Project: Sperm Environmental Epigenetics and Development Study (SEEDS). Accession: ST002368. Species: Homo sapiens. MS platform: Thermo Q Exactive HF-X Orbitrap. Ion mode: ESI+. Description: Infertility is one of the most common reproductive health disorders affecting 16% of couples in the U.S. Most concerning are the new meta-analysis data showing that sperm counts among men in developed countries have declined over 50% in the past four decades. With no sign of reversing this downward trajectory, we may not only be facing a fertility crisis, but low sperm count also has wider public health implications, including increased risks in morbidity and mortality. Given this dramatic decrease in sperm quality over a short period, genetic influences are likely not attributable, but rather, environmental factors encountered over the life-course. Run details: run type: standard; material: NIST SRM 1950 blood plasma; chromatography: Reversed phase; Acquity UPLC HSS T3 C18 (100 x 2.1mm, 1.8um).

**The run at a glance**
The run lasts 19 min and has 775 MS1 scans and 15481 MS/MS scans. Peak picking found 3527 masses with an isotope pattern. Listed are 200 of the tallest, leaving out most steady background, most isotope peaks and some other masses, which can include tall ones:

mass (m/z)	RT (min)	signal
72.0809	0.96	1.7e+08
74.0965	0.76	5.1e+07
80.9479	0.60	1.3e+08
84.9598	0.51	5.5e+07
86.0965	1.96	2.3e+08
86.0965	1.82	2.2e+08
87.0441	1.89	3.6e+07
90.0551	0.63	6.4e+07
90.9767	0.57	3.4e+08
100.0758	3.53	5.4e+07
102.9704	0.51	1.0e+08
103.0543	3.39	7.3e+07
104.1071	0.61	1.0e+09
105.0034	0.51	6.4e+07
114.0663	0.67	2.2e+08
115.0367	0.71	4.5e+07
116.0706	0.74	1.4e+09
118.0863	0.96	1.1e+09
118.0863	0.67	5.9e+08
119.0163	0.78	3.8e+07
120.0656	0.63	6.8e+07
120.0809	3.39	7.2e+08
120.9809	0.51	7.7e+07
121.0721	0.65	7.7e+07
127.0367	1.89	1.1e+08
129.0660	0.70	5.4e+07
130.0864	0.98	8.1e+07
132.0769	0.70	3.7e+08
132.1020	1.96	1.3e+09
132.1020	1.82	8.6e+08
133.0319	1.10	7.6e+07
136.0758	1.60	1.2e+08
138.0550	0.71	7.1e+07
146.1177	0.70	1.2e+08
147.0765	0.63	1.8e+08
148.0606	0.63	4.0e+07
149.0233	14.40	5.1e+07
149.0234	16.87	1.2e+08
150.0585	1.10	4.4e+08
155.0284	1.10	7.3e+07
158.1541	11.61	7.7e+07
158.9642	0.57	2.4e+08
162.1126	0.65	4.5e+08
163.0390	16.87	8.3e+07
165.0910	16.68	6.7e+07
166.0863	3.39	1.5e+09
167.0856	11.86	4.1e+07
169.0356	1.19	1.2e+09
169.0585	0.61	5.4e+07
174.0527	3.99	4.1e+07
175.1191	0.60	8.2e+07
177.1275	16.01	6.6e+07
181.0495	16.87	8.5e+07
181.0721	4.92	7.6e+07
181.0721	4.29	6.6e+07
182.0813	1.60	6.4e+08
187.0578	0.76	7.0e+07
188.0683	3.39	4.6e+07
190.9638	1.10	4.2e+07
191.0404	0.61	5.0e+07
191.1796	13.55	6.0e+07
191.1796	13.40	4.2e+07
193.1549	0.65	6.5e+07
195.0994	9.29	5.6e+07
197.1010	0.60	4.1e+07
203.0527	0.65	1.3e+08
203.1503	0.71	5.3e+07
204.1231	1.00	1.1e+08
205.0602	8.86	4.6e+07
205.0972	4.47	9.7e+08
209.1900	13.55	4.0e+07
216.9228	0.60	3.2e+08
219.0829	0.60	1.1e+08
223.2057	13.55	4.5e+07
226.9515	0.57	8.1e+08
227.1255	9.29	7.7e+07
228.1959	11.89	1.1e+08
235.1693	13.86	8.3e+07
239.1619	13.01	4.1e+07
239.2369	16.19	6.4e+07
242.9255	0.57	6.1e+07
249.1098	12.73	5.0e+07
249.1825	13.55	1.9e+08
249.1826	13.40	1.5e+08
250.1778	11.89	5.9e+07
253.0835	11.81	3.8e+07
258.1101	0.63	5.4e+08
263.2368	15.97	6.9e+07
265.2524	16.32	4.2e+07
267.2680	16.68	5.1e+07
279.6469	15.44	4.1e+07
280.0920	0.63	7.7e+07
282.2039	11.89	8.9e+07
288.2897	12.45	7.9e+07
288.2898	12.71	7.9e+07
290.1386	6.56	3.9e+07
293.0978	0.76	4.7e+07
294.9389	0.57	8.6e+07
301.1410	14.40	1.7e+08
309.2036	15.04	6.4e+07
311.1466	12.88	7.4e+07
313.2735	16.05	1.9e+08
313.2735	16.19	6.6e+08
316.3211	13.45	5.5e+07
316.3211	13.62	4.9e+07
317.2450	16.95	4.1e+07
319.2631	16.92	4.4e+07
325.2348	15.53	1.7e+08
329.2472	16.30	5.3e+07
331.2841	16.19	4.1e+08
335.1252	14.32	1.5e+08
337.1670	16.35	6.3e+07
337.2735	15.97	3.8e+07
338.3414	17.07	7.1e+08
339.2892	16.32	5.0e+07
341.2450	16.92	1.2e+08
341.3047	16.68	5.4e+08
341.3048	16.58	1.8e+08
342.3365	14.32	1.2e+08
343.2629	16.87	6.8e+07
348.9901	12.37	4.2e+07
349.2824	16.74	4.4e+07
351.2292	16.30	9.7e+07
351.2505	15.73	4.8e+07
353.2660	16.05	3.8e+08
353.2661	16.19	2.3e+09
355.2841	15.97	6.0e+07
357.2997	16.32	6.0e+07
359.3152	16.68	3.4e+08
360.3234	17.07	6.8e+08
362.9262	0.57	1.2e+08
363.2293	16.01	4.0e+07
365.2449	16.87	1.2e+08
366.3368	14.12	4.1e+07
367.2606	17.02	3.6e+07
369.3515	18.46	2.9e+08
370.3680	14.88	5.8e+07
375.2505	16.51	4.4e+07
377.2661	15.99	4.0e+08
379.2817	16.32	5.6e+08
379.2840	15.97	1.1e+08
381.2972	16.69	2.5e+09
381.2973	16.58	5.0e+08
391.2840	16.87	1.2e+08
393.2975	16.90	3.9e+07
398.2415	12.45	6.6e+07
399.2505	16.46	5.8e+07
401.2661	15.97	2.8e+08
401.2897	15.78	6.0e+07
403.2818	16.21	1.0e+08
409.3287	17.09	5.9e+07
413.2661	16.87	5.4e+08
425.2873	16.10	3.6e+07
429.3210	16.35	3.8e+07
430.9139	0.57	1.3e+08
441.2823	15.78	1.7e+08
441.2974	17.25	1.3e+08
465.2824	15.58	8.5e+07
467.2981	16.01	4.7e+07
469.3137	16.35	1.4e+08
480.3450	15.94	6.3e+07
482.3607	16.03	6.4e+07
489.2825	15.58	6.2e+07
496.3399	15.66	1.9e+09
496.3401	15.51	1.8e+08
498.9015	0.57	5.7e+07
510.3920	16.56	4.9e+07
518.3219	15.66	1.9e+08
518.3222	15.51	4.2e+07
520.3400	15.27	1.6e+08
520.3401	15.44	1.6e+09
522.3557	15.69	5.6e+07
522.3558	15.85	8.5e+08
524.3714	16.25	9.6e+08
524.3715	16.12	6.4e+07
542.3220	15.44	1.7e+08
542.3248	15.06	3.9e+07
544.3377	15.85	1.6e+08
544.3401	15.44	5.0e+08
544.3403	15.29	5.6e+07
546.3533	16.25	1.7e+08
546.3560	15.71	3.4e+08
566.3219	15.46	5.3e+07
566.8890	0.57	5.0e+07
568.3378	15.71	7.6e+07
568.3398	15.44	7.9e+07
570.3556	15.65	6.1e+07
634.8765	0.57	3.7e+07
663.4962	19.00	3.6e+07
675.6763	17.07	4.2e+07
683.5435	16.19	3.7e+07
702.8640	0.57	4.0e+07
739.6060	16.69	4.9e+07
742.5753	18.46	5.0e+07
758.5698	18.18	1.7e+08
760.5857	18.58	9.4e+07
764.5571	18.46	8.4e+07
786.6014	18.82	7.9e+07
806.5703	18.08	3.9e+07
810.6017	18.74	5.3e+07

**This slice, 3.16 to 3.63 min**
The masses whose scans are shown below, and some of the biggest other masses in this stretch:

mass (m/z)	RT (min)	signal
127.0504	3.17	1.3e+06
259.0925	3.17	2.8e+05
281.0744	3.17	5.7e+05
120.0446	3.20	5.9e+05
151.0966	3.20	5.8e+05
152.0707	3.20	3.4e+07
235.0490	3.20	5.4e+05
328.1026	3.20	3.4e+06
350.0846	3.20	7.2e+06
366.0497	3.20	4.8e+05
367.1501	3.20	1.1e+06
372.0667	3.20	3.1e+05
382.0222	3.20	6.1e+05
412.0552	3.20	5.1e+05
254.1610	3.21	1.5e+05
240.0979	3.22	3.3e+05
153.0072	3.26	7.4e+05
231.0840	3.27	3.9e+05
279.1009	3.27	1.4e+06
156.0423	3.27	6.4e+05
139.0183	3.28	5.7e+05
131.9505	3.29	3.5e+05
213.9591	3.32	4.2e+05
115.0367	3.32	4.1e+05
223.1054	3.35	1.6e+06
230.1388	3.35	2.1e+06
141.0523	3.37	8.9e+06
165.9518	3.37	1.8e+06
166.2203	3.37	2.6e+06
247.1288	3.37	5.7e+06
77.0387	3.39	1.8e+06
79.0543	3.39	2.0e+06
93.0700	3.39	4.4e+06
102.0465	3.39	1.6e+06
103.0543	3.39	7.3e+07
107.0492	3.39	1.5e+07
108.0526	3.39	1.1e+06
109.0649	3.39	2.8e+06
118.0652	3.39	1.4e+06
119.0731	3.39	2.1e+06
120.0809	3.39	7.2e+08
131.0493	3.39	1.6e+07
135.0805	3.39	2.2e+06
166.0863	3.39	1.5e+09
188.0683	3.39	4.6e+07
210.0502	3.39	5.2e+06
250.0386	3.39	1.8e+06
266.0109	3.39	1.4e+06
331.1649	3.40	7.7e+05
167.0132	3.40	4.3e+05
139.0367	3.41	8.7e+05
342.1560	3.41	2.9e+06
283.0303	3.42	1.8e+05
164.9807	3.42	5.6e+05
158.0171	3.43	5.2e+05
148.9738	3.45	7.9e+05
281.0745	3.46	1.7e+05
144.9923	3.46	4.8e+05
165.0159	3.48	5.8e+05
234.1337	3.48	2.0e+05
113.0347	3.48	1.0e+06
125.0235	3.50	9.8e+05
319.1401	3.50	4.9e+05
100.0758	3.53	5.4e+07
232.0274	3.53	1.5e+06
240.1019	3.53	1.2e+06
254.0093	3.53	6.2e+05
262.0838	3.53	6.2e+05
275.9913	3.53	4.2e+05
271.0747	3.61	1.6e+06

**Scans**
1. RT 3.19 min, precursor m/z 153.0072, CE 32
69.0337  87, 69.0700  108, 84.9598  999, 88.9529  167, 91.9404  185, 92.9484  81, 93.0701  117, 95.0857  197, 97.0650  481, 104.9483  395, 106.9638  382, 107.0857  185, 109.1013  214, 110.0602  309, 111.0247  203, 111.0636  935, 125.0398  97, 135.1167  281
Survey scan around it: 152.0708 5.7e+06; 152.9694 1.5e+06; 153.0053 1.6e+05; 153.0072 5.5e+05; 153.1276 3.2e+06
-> Unassigned. The spectrum may be mixed.

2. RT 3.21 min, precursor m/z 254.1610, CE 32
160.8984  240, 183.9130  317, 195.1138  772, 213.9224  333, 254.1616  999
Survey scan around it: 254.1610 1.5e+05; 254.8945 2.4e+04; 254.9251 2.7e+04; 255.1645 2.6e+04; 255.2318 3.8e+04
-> Composition C11H20N5O2+; not identified further. This scan alone may not settle the call.

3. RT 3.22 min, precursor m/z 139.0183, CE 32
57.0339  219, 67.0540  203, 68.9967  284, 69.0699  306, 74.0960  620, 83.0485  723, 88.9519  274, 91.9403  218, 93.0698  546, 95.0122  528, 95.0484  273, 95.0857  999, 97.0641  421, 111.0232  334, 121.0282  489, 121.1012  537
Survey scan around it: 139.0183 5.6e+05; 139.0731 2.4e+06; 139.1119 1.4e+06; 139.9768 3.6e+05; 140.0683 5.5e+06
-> Losses from the precursor: CO to 111.0232. The spectrum may be mixed.

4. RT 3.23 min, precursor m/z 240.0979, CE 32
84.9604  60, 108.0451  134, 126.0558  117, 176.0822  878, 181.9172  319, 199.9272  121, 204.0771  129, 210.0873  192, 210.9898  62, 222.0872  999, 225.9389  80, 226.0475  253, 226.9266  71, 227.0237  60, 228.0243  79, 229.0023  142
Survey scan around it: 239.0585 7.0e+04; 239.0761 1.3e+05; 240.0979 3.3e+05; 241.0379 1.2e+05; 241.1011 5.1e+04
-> Best ion formula, uncertain: C10H14N3O4+.
Peak formulas, by exact mass:
  m/z 222.0872 C10H12N3O3+ (loss of H2O)
  m/z 210.0873 C9H12N3O3+ (loss of CH2O)
  m/z 204.0771 C10H10N3O2+ (loss of 2 H2O)
  m/z 176.0822 C9H10N3O+ (loss of CH2O2 + H2O)
  m/z 126.0558 C6H8NO2+
  m/z 108.0451 C6H6NO+

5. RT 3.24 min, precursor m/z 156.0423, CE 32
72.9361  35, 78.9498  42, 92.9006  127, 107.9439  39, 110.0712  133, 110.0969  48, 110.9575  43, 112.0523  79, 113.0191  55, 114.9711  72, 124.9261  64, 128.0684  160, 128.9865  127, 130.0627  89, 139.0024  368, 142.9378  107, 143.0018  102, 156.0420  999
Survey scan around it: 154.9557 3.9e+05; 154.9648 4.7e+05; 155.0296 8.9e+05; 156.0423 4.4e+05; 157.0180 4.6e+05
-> Losses from the precursor: CO2 to 112.0523.

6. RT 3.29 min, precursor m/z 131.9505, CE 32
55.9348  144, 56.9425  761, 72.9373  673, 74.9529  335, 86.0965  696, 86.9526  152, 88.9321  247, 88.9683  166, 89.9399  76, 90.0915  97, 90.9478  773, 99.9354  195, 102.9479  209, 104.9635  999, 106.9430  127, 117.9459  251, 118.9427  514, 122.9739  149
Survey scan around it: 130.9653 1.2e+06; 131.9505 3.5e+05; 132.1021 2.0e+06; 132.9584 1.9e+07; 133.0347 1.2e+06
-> Reads as inorganic or metal-containing ion. The spectrum may be mixed.

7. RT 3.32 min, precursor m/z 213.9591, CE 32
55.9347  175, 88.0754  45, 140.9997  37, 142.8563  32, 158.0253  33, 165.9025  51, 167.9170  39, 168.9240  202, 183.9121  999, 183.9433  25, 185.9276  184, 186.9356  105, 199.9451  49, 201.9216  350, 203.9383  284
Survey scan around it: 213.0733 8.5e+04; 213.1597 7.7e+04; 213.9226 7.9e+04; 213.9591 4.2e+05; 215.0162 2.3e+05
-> Reads as inorganic or metal-containing ion.

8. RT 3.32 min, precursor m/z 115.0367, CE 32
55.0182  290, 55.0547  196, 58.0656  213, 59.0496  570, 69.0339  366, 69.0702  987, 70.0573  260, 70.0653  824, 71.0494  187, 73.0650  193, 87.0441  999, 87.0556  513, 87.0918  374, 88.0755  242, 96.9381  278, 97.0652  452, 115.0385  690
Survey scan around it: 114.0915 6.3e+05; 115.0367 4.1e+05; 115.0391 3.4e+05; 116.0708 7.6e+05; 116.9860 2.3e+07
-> Small ions: 59.0496 C3H7O+. The spectrum may be mixed.

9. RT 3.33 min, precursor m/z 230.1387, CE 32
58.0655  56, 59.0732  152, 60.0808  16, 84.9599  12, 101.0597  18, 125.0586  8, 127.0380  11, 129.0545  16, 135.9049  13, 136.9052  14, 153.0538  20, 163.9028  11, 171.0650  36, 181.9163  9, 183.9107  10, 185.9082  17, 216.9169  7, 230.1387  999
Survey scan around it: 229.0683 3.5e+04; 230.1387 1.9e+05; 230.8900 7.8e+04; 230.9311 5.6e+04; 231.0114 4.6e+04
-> Composition C11H20NO4+; not identified further. This scan alone may not settle the call.
Peak formulas, by exact mass:
  m/z 230.1387 precursor
  m/z 171.0650 C8H11O4+ (loss of C3H9N)
  m/z 153.0538 C8H9O3+
  m/z 129.0545 C6H9O3+
  m/z 101.0597 C5H9O2+
  m/z 60.0808 C3H10N+
  m/z 58.0655 C3H8N+

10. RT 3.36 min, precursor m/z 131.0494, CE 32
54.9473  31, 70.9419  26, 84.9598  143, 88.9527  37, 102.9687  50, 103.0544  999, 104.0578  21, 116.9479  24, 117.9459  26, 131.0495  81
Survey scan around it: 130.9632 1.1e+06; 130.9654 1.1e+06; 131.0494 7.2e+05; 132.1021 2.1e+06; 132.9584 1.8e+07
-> Composition C9H7O+; not identified further. This scan alone may not settle the call. The spectrum may be mixed.
Peak formulas, by exact mass:
  m/z 131.0495 precursor
  m/z 103.0544 C8H7+ (loss of CO)

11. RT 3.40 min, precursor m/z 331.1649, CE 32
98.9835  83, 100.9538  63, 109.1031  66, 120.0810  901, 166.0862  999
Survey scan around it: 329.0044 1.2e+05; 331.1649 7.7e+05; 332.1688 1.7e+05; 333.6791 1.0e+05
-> Best ion formula, uncertain: C18H23N2O4+.
Peak formulas, by exact mass:
  m/z 166.0862 C9H12NO2+
  m/z 120.0810 C8H10N+

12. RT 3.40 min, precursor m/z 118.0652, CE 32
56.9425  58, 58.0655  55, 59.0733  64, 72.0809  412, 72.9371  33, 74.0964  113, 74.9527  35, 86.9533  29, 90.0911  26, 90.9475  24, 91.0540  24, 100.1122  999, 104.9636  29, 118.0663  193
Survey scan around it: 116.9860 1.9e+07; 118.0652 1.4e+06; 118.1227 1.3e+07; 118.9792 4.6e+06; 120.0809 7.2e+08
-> Composition C8H8N+; not identified further. The spectrum may be mixed.

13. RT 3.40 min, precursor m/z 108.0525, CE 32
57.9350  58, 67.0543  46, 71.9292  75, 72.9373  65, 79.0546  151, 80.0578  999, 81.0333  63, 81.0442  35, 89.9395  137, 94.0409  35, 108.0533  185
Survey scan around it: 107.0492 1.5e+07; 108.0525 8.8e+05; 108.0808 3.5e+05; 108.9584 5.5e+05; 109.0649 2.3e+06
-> Losses from the precursor: CO to 80.0578.

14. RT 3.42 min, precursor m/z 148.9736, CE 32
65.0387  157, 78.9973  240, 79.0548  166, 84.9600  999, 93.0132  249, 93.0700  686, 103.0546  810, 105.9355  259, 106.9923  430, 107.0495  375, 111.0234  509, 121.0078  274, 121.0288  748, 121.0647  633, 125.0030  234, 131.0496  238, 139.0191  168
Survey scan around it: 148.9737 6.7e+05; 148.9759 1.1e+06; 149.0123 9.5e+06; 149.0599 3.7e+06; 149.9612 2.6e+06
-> No confident match or formula. The spectrum may be mixed.

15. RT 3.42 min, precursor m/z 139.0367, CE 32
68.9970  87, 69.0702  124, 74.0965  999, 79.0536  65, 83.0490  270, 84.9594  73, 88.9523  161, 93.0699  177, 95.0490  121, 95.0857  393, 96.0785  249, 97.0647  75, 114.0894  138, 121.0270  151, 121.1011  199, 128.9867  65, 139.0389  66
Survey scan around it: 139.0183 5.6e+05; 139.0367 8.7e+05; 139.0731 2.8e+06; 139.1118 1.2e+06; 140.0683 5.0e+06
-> Small ions: 83.0490 C5H7O+. The spectrum may be mixed.

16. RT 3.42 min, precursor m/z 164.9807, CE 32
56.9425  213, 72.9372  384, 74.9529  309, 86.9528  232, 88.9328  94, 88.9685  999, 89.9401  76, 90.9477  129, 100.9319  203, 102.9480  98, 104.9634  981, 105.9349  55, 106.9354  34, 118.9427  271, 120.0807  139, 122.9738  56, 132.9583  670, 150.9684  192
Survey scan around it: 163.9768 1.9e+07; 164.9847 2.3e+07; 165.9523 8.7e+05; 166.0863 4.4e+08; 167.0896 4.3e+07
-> Reads as inorganic or metal-containing ion. The spectrum may be mixed.

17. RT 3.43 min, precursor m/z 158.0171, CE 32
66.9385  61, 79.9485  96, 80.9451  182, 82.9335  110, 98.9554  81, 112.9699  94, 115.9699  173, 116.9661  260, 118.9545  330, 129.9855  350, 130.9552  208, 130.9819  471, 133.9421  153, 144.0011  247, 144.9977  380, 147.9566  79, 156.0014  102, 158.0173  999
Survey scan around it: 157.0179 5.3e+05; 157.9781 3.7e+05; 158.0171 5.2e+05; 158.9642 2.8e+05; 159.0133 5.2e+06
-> Reads as inorganic or metal-containing ion. The spectrum may be mixed.

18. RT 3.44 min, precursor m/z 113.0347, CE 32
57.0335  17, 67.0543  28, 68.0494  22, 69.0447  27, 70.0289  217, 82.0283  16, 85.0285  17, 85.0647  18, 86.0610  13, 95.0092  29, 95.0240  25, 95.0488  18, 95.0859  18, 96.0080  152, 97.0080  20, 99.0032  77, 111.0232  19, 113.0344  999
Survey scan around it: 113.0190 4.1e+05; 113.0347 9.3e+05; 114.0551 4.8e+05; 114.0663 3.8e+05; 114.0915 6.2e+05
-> [M+H]+ of C4H4N2O2; best candidate, uncertain: Uracil, O=c1cc[nH]c(=O)[nH]1. The spectrum may be mixed.
Ranked candidates for C4H4N2O2 [M+H]+:
  Uracil, O=c1cc[nH]c(=O)[nH]1, p=0.67
  other, p=0.33
Peak formulas, by exact mass:
  m/z 113.0344 precursor
  m/z 96.0080 C4H2NO2+ (loss of NH3)
  m/z 95.0240 C4H3N2O+ (loss of H2O)
  m/z 70.0289 C3H4NO+ (loss of HNCO)
  m/z 69.0447 C3H5N2+ (loss of CO2)
  m/z 57.0335 C3H5O+ (loss of CN2O)

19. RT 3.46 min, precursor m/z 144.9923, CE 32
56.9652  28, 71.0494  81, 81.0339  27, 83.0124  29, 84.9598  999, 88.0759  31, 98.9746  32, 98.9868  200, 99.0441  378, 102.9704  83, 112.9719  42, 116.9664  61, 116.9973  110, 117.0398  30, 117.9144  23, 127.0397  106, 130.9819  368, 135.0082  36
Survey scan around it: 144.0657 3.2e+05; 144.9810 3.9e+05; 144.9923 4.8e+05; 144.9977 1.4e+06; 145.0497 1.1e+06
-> Reads as inorganic or metal-containing ion. The spectrum may be mixed.

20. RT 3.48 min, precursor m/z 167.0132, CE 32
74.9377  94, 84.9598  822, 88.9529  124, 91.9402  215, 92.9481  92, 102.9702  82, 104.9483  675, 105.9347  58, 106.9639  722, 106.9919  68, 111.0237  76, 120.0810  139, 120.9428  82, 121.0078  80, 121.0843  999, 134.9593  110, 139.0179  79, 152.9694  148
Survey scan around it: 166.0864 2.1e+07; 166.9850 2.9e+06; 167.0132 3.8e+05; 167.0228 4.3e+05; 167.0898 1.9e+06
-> Reads as inorganic or metal-containing ion. The spectrum may be mixed.

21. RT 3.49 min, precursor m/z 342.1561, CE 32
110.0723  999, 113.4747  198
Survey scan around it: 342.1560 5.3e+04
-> Composition C17H20N5O3+; not identified further. Class: Carboxylic acids and derivatives. This scan alone may not settle the call.

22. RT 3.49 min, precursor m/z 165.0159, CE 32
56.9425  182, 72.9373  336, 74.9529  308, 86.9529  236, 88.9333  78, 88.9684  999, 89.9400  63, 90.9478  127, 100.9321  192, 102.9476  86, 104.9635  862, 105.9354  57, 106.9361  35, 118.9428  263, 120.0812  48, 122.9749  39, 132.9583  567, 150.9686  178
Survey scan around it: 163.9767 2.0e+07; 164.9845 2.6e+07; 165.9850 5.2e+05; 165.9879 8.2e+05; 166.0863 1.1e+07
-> Composition C6H6NaO4+; not identified further. This ion alone may not settle the call. Some main peaks are unassigned, so the spectrum may be mixed. The spectrum may be mixed.

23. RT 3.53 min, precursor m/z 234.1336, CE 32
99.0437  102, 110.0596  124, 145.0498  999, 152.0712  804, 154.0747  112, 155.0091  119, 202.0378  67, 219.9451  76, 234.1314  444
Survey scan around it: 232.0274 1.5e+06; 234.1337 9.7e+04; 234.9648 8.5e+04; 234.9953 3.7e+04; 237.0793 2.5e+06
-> Composition C10H20NO5+; not identified further. This scan alone may not settle the call.
Peak formulas, by exact mass:
  m/z 234.1314 precursor
  m/z 152.0712 C8H10NO2+
  m/z 145.0498 C6H9O4+ (loss of C4H11NO)
  m/z 110.0596 C6H8NO+
  m/z 99.0437 C5H7O2+

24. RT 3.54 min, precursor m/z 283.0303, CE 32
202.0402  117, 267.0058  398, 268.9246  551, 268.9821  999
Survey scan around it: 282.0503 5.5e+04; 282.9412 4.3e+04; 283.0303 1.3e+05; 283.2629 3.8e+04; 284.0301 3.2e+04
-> Reads as inorganic or metal-containing ion.

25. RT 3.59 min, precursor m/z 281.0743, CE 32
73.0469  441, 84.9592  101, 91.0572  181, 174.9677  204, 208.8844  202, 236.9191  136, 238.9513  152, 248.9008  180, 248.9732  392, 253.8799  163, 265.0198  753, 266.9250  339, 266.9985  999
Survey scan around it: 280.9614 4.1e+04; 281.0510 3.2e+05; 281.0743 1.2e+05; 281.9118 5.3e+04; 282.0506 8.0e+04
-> Reads as siloxane background ion. The spectrum may be mixed.

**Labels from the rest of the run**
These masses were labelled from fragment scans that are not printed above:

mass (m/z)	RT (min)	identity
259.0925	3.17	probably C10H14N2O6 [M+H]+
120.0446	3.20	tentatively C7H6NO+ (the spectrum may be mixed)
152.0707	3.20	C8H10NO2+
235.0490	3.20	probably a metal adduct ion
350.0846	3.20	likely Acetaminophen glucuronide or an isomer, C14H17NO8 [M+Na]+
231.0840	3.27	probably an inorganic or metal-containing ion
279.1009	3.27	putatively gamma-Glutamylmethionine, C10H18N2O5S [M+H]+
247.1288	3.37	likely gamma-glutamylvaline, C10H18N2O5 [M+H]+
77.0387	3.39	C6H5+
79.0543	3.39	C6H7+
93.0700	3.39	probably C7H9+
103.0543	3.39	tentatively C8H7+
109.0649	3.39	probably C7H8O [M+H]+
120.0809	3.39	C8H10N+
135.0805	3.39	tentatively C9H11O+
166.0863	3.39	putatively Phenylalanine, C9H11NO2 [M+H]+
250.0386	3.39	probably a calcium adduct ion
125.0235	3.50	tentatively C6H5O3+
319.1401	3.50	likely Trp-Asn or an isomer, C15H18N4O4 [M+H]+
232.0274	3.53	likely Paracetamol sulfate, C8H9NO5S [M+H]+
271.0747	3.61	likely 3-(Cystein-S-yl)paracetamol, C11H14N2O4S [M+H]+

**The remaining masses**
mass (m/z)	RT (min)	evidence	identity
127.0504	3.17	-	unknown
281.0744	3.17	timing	probably [M+Na]+ of the molecule that gives 259.0925 (C10H14N2O6)
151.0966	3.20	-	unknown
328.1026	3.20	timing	probably [M+H]+ of the molecule that gives 350.0846 (likely Acetaminophen glucuronide or an isomer)
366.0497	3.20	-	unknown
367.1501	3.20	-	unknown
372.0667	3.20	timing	probably [M+2Na-H]+ of the molecule that gives 350.0846 (likely Acetaminophen glucuronide or an isomer)
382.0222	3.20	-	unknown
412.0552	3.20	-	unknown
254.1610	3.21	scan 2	probably C11H20N5O2+
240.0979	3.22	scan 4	tentatively C10H14N3O4+
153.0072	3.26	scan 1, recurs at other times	unknown (perhaps background, or a peak's tail)
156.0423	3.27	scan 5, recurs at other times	unknown (perhaps background, or a peak's tail)
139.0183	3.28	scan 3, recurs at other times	unknown (perhaps background, or a peak's tail)
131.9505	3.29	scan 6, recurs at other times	probably an inorganic or metal-containing ion (perhaps background, or a peak's tail)
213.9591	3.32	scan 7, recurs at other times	probably an inorganic or metal-containing ion (perhaps background, or a peak's tail)
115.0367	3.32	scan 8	unknown
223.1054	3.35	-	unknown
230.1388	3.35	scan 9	probably C11H20NO4+
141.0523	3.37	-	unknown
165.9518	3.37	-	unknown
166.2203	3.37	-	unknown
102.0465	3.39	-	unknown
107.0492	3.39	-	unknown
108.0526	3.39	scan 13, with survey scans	probably an isotope peak of 107.0492
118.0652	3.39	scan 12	probably C8H8N+ (the spectrum may be mixed)
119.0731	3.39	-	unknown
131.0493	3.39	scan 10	probably C9H7O+ (the spectrum may be mixed)
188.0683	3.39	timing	probably [M+Na]+ of the molecule that gives 166.0863 (putatively Phenylalanine)
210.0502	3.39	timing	probably [M+2Na-H]+ of the molecule that gives 166.0863 (putatively Phenylalanine)
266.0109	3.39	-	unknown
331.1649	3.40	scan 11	tentatively C18H23N2O4+
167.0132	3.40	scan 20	probably an inorganic or metal-containing ion
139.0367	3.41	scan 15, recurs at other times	unknown (perhaps background, or a peak's tail)
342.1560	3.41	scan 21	probably C17H20N5O3+
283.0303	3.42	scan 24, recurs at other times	probably an inorganic or metal-containing ion (perhaps background, or a peak's tail)
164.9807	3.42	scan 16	probably an inorganic or metal-containing ion
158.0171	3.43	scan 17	probably an inorganic or metal-containing ion
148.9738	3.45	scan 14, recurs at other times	unknown (perhaps background, or a peak's tail)
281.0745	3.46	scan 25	probably a siloxane background ion
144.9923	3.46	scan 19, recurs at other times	probably an inorganic or metal-containing ion (perhaps background, or a peak's tail)
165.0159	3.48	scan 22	probably C6H6NaO4+ (the spectrum may be mixed)
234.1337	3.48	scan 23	probably C10H20NO5+
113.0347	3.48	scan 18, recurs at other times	tentatively Uracil, C4H4N2O2 [M+H]+ (the spectrum may be mixed) (perhaps background, or a peak's tail)
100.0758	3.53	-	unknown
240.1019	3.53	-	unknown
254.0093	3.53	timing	probably [M+Na]+ of the molecule that gives 232.0274 (likely Paracetamol sulfate)
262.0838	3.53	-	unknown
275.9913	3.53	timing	probably [M+2Na-H]+ of the molecule that gives 232.0274 (likely Paracetamol sulfate)

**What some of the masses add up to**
- At 3.17 min, 2 masses probably come from one molecule, C10H14N2O6: 259.0925 [M+H]+ and 281.0744 [M+Na]+.
- At 3.20 min, 3 masses probably come from one molecule, likely Acetaminophen glucuronide or an isomer (C14H17NO8): 350.0846 [M+Na]+, 328.1026 [M+H]+ and 372.0667 [M+2Na-H]+.
- At 3.39 min, 3 masses probably come from one molecule, putatively Phenylalanine (C9H11NO2): 166.0863 [M+H]+, 188.0683 [M+Na]+ and 210.0502 [M+2Na-H]+.
- At 3.53 min, 3 masses probably come from one molecule, likely Paracetamol sulfate (C8H9NO5S): 232.0274 [M+H]+, 254.0093 [M+Na]+ and 275.9913 [M+2Na-H]+.